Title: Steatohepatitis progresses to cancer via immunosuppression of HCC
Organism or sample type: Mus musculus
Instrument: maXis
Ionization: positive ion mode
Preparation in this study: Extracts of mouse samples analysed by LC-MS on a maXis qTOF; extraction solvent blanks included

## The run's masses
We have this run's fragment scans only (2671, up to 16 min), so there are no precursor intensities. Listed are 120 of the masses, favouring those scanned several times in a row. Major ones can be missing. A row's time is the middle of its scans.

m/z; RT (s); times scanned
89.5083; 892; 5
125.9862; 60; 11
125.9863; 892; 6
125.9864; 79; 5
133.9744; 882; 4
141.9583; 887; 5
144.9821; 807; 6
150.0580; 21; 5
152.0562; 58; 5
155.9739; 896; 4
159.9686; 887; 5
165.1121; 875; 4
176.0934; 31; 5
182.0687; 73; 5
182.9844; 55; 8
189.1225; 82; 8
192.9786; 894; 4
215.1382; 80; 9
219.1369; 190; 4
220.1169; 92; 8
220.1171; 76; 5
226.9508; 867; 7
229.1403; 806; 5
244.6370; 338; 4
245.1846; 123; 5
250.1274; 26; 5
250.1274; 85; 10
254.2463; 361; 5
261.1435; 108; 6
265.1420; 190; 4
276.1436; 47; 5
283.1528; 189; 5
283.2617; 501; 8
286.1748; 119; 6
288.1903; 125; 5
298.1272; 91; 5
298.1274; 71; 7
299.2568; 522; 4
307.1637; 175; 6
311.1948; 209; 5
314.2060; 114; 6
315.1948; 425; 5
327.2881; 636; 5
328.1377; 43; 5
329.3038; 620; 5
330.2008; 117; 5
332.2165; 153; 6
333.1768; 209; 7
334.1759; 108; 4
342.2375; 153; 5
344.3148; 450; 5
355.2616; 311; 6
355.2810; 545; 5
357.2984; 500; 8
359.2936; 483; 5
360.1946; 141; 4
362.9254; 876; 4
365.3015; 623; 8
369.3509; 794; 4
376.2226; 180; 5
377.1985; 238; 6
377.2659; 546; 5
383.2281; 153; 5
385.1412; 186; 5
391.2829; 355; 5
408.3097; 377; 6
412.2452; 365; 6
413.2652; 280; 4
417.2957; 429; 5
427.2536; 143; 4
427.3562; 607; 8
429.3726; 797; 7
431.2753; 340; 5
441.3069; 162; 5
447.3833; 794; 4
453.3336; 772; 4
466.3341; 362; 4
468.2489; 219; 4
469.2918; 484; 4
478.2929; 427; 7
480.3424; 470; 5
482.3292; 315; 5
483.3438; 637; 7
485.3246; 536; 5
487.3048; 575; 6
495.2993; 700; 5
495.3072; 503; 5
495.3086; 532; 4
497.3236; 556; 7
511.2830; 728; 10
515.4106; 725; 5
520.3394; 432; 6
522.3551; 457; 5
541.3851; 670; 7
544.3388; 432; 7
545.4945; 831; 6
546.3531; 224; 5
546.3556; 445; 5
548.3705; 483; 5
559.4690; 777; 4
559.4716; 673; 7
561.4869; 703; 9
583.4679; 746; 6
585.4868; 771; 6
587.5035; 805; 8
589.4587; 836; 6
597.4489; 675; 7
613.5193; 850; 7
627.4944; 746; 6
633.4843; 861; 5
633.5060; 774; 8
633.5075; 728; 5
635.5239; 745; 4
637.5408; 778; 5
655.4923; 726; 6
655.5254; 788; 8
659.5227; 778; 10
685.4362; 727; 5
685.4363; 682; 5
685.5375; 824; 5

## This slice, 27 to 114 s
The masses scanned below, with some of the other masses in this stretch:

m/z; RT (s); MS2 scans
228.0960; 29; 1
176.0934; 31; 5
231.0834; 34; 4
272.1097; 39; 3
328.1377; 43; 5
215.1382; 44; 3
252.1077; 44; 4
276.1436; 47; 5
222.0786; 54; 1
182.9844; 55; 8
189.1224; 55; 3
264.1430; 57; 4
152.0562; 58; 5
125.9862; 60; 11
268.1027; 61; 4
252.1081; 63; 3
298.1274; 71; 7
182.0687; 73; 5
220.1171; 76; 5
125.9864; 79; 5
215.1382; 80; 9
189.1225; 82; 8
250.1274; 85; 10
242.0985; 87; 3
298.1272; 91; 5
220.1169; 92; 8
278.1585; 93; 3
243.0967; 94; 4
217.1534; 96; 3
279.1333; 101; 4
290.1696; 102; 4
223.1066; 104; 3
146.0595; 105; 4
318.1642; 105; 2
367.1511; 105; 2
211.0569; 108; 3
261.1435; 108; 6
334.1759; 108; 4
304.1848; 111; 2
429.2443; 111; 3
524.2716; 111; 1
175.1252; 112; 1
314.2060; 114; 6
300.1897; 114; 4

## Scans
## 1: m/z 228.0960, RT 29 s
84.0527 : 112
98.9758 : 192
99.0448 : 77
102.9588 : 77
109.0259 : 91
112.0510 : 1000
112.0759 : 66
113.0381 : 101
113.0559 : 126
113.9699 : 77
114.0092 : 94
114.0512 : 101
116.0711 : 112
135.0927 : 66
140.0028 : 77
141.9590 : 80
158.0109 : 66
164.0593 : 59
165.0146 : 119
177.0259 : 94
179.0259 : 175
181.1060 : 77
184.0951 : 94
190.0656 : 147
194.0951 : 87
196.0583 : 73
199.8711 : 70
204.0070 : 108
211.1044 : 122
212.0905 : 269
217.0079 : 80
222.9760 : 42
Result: [M+H]+ of C9H13N3O4; best candidate, uncertain: Deoxycytidine, N=c1ccn(C2CC(O)C(CO)O2)c(O)n1.

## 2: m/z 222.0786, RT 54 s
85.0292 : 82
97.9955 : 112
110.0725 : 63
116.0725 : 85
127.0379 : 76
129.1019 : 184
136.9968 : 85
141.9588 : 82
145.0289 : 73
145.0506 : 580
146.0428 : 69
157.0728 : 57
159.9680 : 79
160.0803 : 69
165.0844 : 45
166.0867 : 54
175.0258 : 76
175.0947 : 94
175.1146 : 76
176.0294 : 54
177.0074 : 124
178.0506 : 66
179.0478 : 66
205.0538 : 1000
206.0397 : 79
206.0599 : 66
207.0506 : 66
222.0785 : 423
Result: Tentative composition C8H16NO4S+. The call may need more than this one scan.
Annotated peaks: m/z 85.0292 C4H5O2+; m/z 127.0379 C6H7O3+; m/z 145.0506 C6H9O4+ loss of C2H7NS; m/z 160.0803 C7H14NOS+ loss of CH2O3; m/z 175.0947 C8H15O4+ loss of HNS; m/z 205.0538 C8H13O4S+ loss of NH3; m/z 222.0785 C8H16NO4S+ (precursor)

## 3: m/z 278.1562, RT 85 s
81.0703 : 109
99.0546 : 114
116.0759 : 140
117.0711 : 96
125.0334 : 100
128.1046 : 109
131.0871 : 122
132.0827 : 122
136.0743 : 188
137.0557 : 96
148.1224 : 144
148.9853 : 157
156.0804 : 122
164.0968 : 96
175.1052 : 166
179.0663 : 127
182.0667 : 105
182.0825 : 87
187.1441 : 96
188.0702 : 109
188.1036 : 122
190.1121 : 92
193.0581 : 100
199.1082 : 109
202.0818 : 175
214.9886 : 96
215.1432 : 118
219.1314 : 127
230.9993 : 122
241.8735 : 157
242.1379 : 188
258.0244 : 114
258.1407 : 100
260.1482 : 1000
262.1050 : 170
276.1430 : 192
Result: Tentative composition C12H24NO6+. A better scan would help confirm this.

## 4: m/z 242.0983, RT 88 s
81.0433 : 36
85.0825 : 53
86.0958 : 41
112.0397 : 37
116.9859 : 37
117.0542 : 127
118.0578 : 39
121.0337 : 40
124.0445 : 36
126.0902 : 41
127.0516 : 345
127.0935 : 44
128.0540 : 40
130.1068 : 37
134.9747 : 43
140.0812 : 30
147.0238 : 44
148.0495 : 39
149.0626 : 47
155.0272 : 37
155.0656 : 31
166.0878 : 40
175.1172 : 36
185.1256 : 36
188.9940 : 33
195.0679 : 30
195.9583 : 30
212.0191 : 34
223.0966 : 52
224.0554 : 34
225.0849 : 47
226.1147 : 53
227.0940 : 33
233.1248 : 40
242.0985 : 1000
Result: Ion formula C9H17NNaO5+; adduct and structure open. Another ion of the same compound would help confirm this.

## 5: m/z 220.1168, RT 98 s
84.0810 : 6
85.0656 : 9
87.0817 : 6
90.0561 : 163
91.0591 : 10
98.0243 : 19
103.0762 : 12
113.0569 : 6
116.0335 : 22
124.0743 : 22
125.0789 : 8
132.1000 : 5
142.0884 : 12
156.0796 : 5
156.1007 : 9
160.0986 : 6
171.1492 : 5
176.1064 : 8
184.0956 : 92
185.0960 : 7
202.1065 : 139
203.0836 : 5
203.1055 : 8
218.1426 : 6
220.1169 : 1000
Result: Putatively pantothenic acid (C9H17NO5, [M+H]+): CC(C)(CO)C(O)C(=O)NCCC(=O)O. Compound class: Organooxygen compounds.
Annotated peaks: m/z 85.0656 C5H9O+; m/z 87.0817 C5H11O+; m/z 90.0561 C3H8NO2+; m/z 98.0243 C4H4NO2+; m/z 103.0762 C5H11O2+ (piece *C(O)C(C)(C)CO); m/z 116.0335 C4H6NO3+ (piece *C(=O)NCCC(=O)O); m/z 124.0743 C7H10NO+; m/z 156.1007 C8H14NO2+ loss of CH2O2 + H2O; m/z 184.0956 C9H14NO3+ loss of 2 H2O; m/z 202.1065 C9H16NO4+ loss of H2O; m/z 220.1169 C9H18NO5+ (precursor)

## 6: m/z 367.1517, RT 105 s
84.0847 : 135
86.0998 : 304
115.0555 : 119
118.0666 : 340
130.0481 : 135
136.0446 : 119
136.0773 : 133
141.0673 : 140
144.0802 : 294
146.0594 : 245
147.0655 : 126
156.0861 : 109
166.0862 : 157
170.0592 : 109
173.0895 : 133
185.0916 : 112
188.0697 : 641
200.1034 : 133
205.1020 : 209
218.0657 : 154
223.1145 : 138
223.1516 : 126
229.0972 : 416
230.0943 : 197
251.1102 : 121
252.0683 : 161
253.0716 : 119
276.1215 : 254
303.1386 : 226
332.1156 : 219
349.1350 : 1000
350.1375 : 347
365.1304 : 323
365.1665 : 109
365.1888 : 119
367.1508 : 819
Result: Likely formula C17H22N2O7 ([M+H]+, ion C17H23N2O7+). A better scan would help confirm this.
Annotated peaks: m/z 115.0555 C9H7+; m/z 130.0481 C5H8NO3+; m/z 144.0802 C10H10N+; m/z 146.0594 C9H8NO+; m/z 147.0655 C6H11O4+; m/z 166.0862 C9H12NO2+; m/z 170.0592 C11H8NO+; m/z 185.0916 C8H13N2O3+; m/z 188.0697 C11H10NO2+; m/z 205.1020 C16H13+; m/z 218.0657 C8H12NO6+; m/z 229.0972 C13H13N2O2+; m/z 251.1102 C10H19O7+; m/z 253.0716 C12H13O6+; m/z 276.1215 C15H18NO4+ loss of C2H5NO3; m/z 332.1156 C17H18NO6+ loss of H2O + NH3; m/z 349.1350 C17H21N2O6+ loss of H2O; m/z 367.1508 C17H23N2O7+ (precursor)
Ranked candidates for C17H22N2O7 [M+H]+: 1-beta-D-Glucopyranosyl-L-tryptophan, NC(Cc1cn(C2OC(CO)C(O)C(O)C2O)c2ccccc12)C(=O)O, p=30%; none of these, p=70%

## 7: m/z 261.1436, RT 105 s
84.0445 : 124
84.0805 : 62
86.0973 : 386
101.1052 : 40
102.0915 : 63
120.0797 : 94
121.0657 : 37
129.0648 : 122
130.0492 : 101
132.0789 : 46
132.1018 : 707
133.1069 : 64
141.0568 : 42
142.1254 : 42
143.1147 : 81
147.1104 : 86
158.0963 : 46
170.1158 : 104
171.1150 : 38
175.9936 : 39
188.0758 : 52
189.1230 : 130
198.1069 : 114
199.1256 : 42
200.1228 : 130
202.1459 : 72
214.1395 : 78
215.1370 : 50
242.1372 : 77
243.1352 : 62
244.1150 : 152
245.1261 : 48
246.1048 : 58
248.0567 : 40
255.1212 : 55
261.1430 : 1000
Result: [M+H]+ of C11H20N2O5; a weak lead is gamma-Glutamylleucine, CC(C)CC(NC(=O)CCC(N)C(=O)O)C(=O)O or something close to it.
Annotated peaks: m/z 84.0445 C4H6NO+; m/z 84.0805 C5H10N+; m/z 86.0973 C5H12N+; m/z 102.0915 C5H12NO+; m/z 120.0797 C8H10N+; m/z 121.0657 C8H9O+; m/z 129.0648 C5H9N2O2+; m/z 130.0492 C5H8NO3+; m/z 132.0789 C9H10N+; m/z 132.1018 C6H14NO2+; m/z 170.1158 C9H16NO2+ loss of C2H5NO3; m/z 189.1230 C8H17N2O3+ loss of C3H4O2; m/z 215.1370 C10H19N2O3+ loss of CH2O2; m/z 243.1352 C11H19N2O4+ loss of H2O; m/z 244.1150 C11H18NO5+ loss of NH3; m/z 261.1430 C11H21N2O5+ (precursor)
Ranked candidates for C11H20N2O5 [M+H]+: gamma-Glutamylleucine, CC(C)CC(NC(=O)CCC(N)C(=O)O)C(=O)O, p=32%; gamma-Glu-Ile, CCC(C)C(NC(=O)CCC(N)C(=O)O)C(=O)O, p=27%; 2-[[(4S)-4-amino-4-carboxybutanoyl]amino]hexanoic acid, CCCCC(NC(=O)CCC(N)C(=O)O)C(=O)O, p=8%; none of these, p=33%

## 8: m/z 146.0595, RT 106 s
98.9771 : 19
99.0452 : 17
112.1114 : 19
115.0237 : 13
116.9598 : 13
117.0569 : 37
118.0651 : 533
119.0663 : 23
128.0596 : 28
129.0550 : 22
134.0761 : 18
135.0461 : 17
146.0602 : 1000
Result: Ion formula C9H8NO+; adduct and structure open. A better scan would help confirm this.
Annotated peaks: m/z 118.0651 C8H8N+ loss of CO; m/z 146.0602 C9H8NO+ (precursor)

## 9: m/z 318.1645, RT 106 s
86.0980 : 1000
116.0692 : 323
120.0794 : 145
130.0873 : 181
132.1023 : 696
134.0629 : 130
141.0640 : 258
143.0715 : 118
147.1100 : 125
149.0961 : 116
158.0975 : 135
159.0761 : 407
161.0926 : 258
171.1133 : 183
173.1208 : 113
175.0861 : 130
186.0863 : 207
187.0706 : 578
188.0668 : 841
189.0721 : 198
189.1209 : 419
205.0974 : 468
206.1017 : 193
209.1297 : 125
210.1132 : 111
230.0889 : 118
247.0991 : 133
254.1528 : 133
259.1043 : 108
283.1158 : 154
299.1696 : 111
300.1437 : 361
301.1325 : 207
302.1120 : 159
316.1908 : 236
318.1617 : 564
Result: Likely formula C13H23N3O6 ([M+H]+, ion C13H24N3O6+). A better scan would help confirm this.
Annotated peaks: m/z 116.0692 C5H10NO2+; m/z 120.0794 C8H10N+; m/z 130.0873 C6H12NO2+; m/z 132.1023 C6H14NO2+; m/z 141.0640 C6H9N2O2+; m/z 143.0715 C7H11O3+; m/z 149.0961 C10H13O+; m/z 158.0975 C11H12N+; m/z 159.0761 C6H11N2O3+; m/z 161.0926 C6H13N2O3+; m/z 171.1133 C8H15N2O2+; m/z 175.0861 C10H11N2O+; m/z 186.0863 C7H12N3O3+; m/z 187.0706 C7H11N2O4+; m/z 188.0668 C6H10N3O4+; m/z 189.1209 C8H17N2O3+; m/z 205.0974 C11H13N2O2+; m/z 209.1297 C11H17N2O2+; m/z 210.1132 C11H16NO3+; m/z 318.1617 C13H24N3O6+ (precursor)

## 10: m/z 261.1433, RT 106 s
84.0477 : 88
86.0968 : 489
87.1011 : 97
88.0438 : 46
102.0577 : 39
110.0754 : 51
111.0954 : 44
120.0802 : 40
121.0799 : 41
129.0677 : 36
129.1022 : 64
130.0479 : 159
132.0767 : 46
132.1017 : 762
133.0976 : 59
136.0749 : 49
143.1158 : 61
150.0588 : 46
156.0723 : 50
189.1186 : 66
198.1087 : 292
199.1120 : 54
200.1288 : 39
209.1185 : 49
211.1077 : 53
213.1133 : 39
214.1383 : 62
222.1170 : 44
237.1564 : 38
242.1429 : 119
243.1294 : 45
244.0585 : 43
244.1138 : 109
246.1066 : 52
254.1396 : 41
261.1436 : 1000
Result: [M+H]+ of C11H20N2O5; a weak lead is gamma-Glutamylleucine, CC(C)CC(NC(=O)CCC(N)C(=O)O)C(=O)O or something close to it. A better scan would help confirm this.
Annotated peaks: m/z 86.0968 C5H12N+; m/z 120.0802 C8H10N+; m/z 129.1022 C6H13N2O+; m/z 130.0479 C5H8NO3+; m/z 132.1017 C6H14NO2+; m/z 133.0976 C5H13N2O2+; m/z 136.0749 C8H10NO+; m/z 143.1158 C7H15N2O+; m/z 200.1288 C10H18NO3+ loss of CH3NO2; m/z 211.1077 C10H15N2O3+; m/z 261.1436 C11H21N2O5+ (precursor)
Ranked candidates for C11H20N2O5 [M+H]+: gamma-Glutamylleucine, CC(C)CC(NC(=O)CCC(N)C(=O)O)C(=O)O, p=26%; gamma-Glu-Ile, CCC(C)C(NC(=O)CCC(N)C(=O)O)C(=O)O, p=17%; 2-[[(4S)-4-amino-4-carboxybutanoyl]amino]hexanoic acid, CCCCC(NC(=O)CCC(N)C(=O)O)C(=O)O, p=5%; none of these, p=52%

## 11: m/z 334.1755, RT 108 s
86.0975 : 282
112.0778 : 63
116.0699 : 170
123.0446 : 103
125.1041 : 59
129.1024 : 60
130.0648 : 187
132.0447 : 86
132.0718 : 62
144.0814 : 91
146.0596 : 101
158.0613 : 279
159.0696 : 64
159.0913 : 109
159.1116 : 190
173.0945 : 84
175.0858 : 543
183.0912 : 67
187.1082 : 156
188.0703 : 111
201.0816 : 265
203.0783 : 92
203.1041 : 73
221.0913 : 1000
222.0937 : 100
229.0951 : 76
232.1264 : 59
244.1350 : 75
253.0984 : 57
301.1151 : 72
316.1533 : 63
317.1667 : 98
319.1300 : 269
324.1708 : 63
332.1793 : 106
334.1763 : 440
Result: Small ions: 116.0699 C5H10NO2+, 86.0975 C5H12N+. Commonly read as 86.0975 (leucine or isoleucine immonium), though other structures fit. Tentative formulas, best first: C17H24N3O4+, score 0.25.

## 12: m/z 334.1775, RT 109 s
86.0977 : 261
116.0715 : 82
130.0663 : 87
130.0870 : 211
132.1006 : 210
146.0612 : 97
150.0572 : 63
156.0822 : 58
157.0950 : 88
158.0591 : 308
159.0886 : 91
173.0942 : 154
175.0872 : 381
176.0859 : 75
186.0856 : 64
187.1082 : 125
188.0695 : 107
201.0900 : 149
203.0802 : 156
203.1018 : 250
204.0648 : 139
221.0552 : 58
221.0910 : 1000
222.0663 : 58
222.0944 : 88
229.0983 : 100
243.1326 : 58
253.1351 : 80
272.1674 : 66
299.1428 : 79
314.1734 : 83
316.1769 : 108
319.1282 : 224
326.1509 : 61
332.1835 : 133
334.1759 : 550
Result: Tentative composition C17H24N3O4+. A better scan would help confirm this.
Annotated peaks: m/z 86.0977 C5H12N+; m/z 116.0715 C5H10NO2+; m/z 130.0663 C9H8N+; m/z 130.0870 C6H12NO2+; m/z 132.1006 C6H14NO2+; m/z 146.0612 C9H8NO+; m/z 158.0591 C10H8NO+; m/z 175.0872 C10H11N2O+; m/z 186.0856 C7H12N3O3+; m/z 187.1082 C8H15N2O3+; m/z 188.0695 C11H10NO2+; m/z 201.0900 C13H13O2+; m/z 203.0802 C11H11N2O2+; m/z 203.1018 C8H15N2O4+; m/z 204.0648 C11H10NO3+; m/z 221.0552 C10H9N2O4+; m/z 221.0910 C11H13N2O3+; m/z 229.0983 C13H13N2O2+; m/z 243.1326 C11H19N2O4+ loss of C6H5N; m/z 253.1351 C16H17N2O+; m/z 334.1759 C17H24N3O4+ (precursor)

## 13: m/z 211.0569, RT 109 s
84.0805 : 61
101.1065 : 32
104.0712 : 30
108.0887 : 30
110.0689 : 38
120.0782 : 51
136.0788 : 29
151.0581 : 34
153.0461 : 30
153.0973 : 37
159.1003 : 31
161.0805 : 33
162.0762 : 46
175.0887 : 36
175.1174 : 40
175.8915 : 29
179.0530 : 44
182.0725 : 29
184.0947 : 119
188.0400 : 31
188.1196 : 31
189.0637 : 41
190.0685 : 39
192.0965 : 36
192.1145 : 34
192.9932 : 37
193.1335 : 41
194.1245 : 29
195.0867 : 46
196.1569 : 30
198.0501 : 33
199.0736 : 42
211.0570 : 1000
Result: Unknown.

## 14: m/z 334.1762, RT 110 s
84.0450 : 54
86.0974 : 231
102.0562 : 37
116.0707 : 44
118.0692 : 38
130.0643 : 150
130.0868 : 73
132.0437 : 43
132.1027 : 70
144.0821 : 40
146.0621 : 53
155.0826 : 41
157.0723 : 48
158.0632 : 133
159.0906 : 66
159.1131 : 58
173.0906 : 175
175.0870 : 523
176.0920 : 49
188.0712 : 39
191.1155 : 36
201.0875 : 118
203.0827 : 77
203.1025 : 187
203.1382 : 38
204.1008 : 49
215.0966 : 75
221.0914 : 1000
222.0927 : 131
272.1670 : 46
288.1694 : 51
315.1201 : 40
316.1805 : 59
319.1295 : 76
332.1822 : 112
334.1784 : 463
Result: Likely formula C17H23N3O4 ([M+H]+, ion C17H24N3O4+). A better scan would help confirm this.
Annotated peaks: m/z 84.0450 C4H6NO+; m/z 86.0974 C5H12N+; m/z 116.0707 C5H10NO2+; m/z 130.0643 C9H8N+; m/z 130.0868 C6H12NO2+; m/z 132.0437 C8H6NO+; m/z 132.1027 C6H14NO2+; m/z 144.0821 C10H10N+; m/z 155.0826 C7H11N2O2+; m/z 159.0906 C10H11N2+; m/z 159.1131 C7H15N2O2+; m/z 173.0906 C7H13N2O3+; m/z 175.0870 C10H11N2O+; m/z 201.0875 C8H13N2O4+; m/z 203.0827 C11H11N2O2+; m/z 203.1025 C8H15N2O4+; m/z 204.1008 C12H14NO2+; m/z 221.0914 C11H13N2O3+; m/z 288.1694 C16H22N3O2+ loss of CH2O2; m/z 334.1784 C17H24N3O4+ (precursor)

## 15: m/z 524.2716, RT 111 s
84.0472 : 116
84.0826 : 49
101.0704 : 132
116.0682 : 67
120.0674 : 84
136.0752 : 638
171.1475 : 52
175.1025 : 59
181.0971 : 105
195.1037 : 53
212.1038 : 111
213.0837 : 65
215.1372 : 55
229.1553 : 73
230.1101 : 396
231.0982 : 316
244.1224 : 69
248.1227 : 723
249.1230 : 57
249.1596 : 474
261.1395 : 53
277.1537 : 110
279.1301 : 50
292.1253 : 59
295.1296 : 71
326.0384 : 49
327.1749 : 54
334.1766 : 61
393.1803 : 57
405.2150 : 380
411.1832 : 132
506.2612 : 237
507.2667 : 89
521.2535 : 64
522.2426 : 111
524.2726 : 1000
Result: Tentative composition C24H38N5O8+.
Annotated peaks: m/z 101.0704 C4H9N2O+; m/z 136.0752 C8H10NO+; m/z 181.0971 C9H13N2O2+; m/z 215.1372 C10H19N2O3+; m/z 229.1553 C11H21N2O3+; m/z 231.0982 C9H15N2O5+; m/z 244.1224 C5H18N5O6+; m/z 248.1227 C9H18N3O5+; m/z 249.1230 C13H17N2O3+; m/z 249.1596 C14H21N2O2+; m/z 261.1395 C18H17N2+; m/z 277.1537 C15H21N2O3+; m/z 279.1301 C9H19N4O6+; m/z 295.1296 C14H19N2O5+; m/z 326.0384 C10H8N5O8+; m/z 327.1749 C12H27N2O8+; m/z 393.1803 C23H25N2O4+; m/z 411.1832 C18H27N4O7+; m/z 506.2612 C24H36N5O7+ loss of H2O; m/z 524.2726 C24H38N5O8+ (precursor)

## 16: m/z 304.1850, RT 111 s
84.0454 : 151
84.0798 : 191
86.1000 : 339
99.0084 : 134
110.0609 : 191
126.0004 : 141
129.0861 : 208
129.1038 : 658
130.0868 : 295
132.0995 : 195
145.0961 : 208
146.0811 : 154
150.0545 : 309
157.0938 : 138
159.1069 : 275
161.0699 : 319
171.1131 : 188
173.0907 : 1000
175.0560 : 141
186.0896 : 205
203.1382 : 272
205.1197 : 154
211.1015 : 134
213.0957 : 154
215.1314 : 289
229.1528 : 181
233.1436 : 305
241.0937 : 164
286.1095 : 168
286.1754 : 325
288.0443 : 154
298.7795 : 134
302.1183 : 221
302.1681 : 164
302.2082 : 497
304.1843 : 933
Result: Tentative composition C13H26N3O5+. A better scan would help confirm this.

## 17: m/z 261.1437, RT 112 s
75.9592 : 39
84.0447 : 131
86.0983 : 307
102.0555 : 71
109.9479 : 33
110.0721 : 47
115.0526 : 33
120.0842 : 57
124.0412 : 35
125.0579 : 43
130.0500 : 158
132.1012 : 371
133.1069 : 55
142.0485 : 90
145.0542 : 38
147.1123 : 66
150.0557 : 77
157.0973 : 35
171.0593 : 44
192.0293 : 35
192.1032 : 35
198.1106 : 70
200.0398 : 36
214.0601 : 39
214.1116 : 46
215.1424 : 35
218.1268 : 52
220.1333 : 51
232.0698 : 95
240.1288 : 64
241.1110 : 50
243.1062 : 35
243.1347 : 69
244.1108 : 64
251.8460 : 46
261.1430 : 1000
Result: [M+H]+ of C11H20N2O5; a weak lead is gamma-Glutamylleucine, CC(C)CC(NC(=O)CCC(N)C(=O)O)C(=O)O or something close to it. Likely class: Carboxylic acids and derivatives.
Annotated peaks: m/z 84.0447 C4H6NO+; m/z 102.0555 C4H8NO2+; m/z 115.0526 C9H7+; m/z 125.0579 C7H9O2+; m/z 130.0500 C5H8NO3+; m/z 132.1012 C6H14NO2+; m/z 142.0485 C6H8NO3+; m/z 147.1123 C6H15N2O2+; m/z 150.0557 C8H8NO2+; m/z 157.0973 C7H13N2O2+; m/z 198.1106 C10H16NO3+ loss of CH5NO2; m/z 243.1347 C11H19N2O4+ loss of H2O; m/z 261.1430 C11H21N2O5+ (precursor)
Ranked candidates for C11H20N2O5 [M+H]+: gamma-Glutamylleucine, CC(C)CC(NC(=O)CCC(N)C(=O)O)C(=O)O, p=35%; gamma-Glu-Ile, CCC(C)C(NC(=O)CCC(N)C(=O)O)C(=O)O, p=20%; Glu-Leu, CC(C)CC(NC(=O)C(N)CCC(=O)O)C(=O)O, p=5%; none of these, p=40%

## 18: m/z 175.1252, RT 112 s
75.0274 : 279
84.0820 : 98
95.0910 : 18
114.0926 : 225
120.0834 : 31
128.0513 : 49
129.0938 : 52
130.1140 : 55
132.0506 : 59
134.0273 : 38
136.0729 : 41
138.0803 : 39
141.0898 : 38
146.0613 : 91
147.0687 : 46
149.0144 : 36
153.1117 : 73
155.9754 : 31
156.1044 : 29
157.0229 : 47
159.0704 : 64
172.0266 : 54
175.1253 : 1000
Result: Unassigned.

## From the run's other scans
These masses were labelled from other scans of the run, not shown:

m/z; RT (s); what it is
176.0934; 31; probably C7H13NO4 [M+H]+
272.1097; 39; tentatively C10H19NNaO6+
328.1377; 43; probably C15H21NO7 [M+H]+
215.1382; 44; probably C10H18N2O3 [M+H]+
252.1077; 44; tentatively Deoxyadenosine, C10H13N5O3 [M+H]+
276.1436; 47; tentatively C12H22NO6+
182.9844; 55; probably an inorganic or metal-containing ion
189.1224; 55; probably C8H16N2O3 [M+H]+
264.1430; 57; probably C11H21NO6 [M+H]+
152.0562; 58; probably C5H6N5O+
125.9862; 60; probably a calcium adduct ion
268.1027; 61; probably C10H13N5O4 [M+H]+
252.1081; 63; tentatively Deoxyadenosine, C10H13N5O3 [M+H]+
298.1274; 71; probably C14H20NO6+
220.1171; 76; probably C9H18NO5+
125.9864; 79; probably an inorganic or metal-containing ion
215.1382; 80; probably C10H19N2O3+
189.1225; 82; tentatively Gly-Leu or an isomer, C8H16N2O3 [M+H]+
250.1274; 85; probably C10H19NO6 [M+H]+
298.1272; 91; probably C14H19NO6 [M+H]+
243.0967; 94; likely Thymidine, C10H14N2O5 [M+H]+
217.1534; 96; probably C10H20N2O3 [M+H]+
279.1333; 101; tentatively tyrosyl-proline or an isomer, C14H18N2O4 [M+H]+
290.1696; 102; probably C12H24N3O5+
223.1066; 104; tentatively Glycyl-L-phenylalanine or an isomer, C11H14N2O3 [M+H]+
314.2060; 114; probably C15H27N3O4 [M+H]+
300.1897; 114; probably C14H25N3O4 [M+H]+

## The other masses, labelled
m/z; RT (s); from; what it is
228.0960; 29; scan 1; tentatively Deoxycytidine, C9H13N3O4 [M+H]+
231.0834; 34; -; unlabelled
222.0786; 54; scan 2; tentatively C8H16NO4S+
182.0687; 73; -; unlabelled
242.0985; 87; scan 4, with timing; probably [M+Na]+ of the molecule that gives 220.1169 (putatively pantothenic acid)
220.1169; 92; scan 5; putatively pantothenic acid, C9H17NO5 [M+H]+
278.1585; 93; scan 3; tentatively C12H24NO6+
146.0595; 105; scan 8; probably C9H8NO+
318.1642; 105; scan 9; probably C13H23N3O6 [M+H]+
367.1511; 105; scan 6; probably C17H22N2O7 [M+H]+
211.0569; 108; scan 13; unlabelled
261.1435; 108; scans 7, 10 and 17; tentatively gamma-Glutamylleucine or an isomer, C11H20N2O5 [M+H]+
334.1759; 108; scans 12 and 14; probably C17H23N3O4 [M+H]+
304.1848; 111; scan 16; tentatively C13H26N3O5+
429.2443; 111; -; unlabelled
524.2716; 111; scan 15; tentatively C24H38N5O8+
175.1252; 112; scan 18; unlabelled

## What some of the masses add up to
- At 92 s, 2 masses probably come from one molecule, putatively pantothenic acid (C9H17NO5): 220.1169 [M+H]+ and 242.0985 [M+Na]+.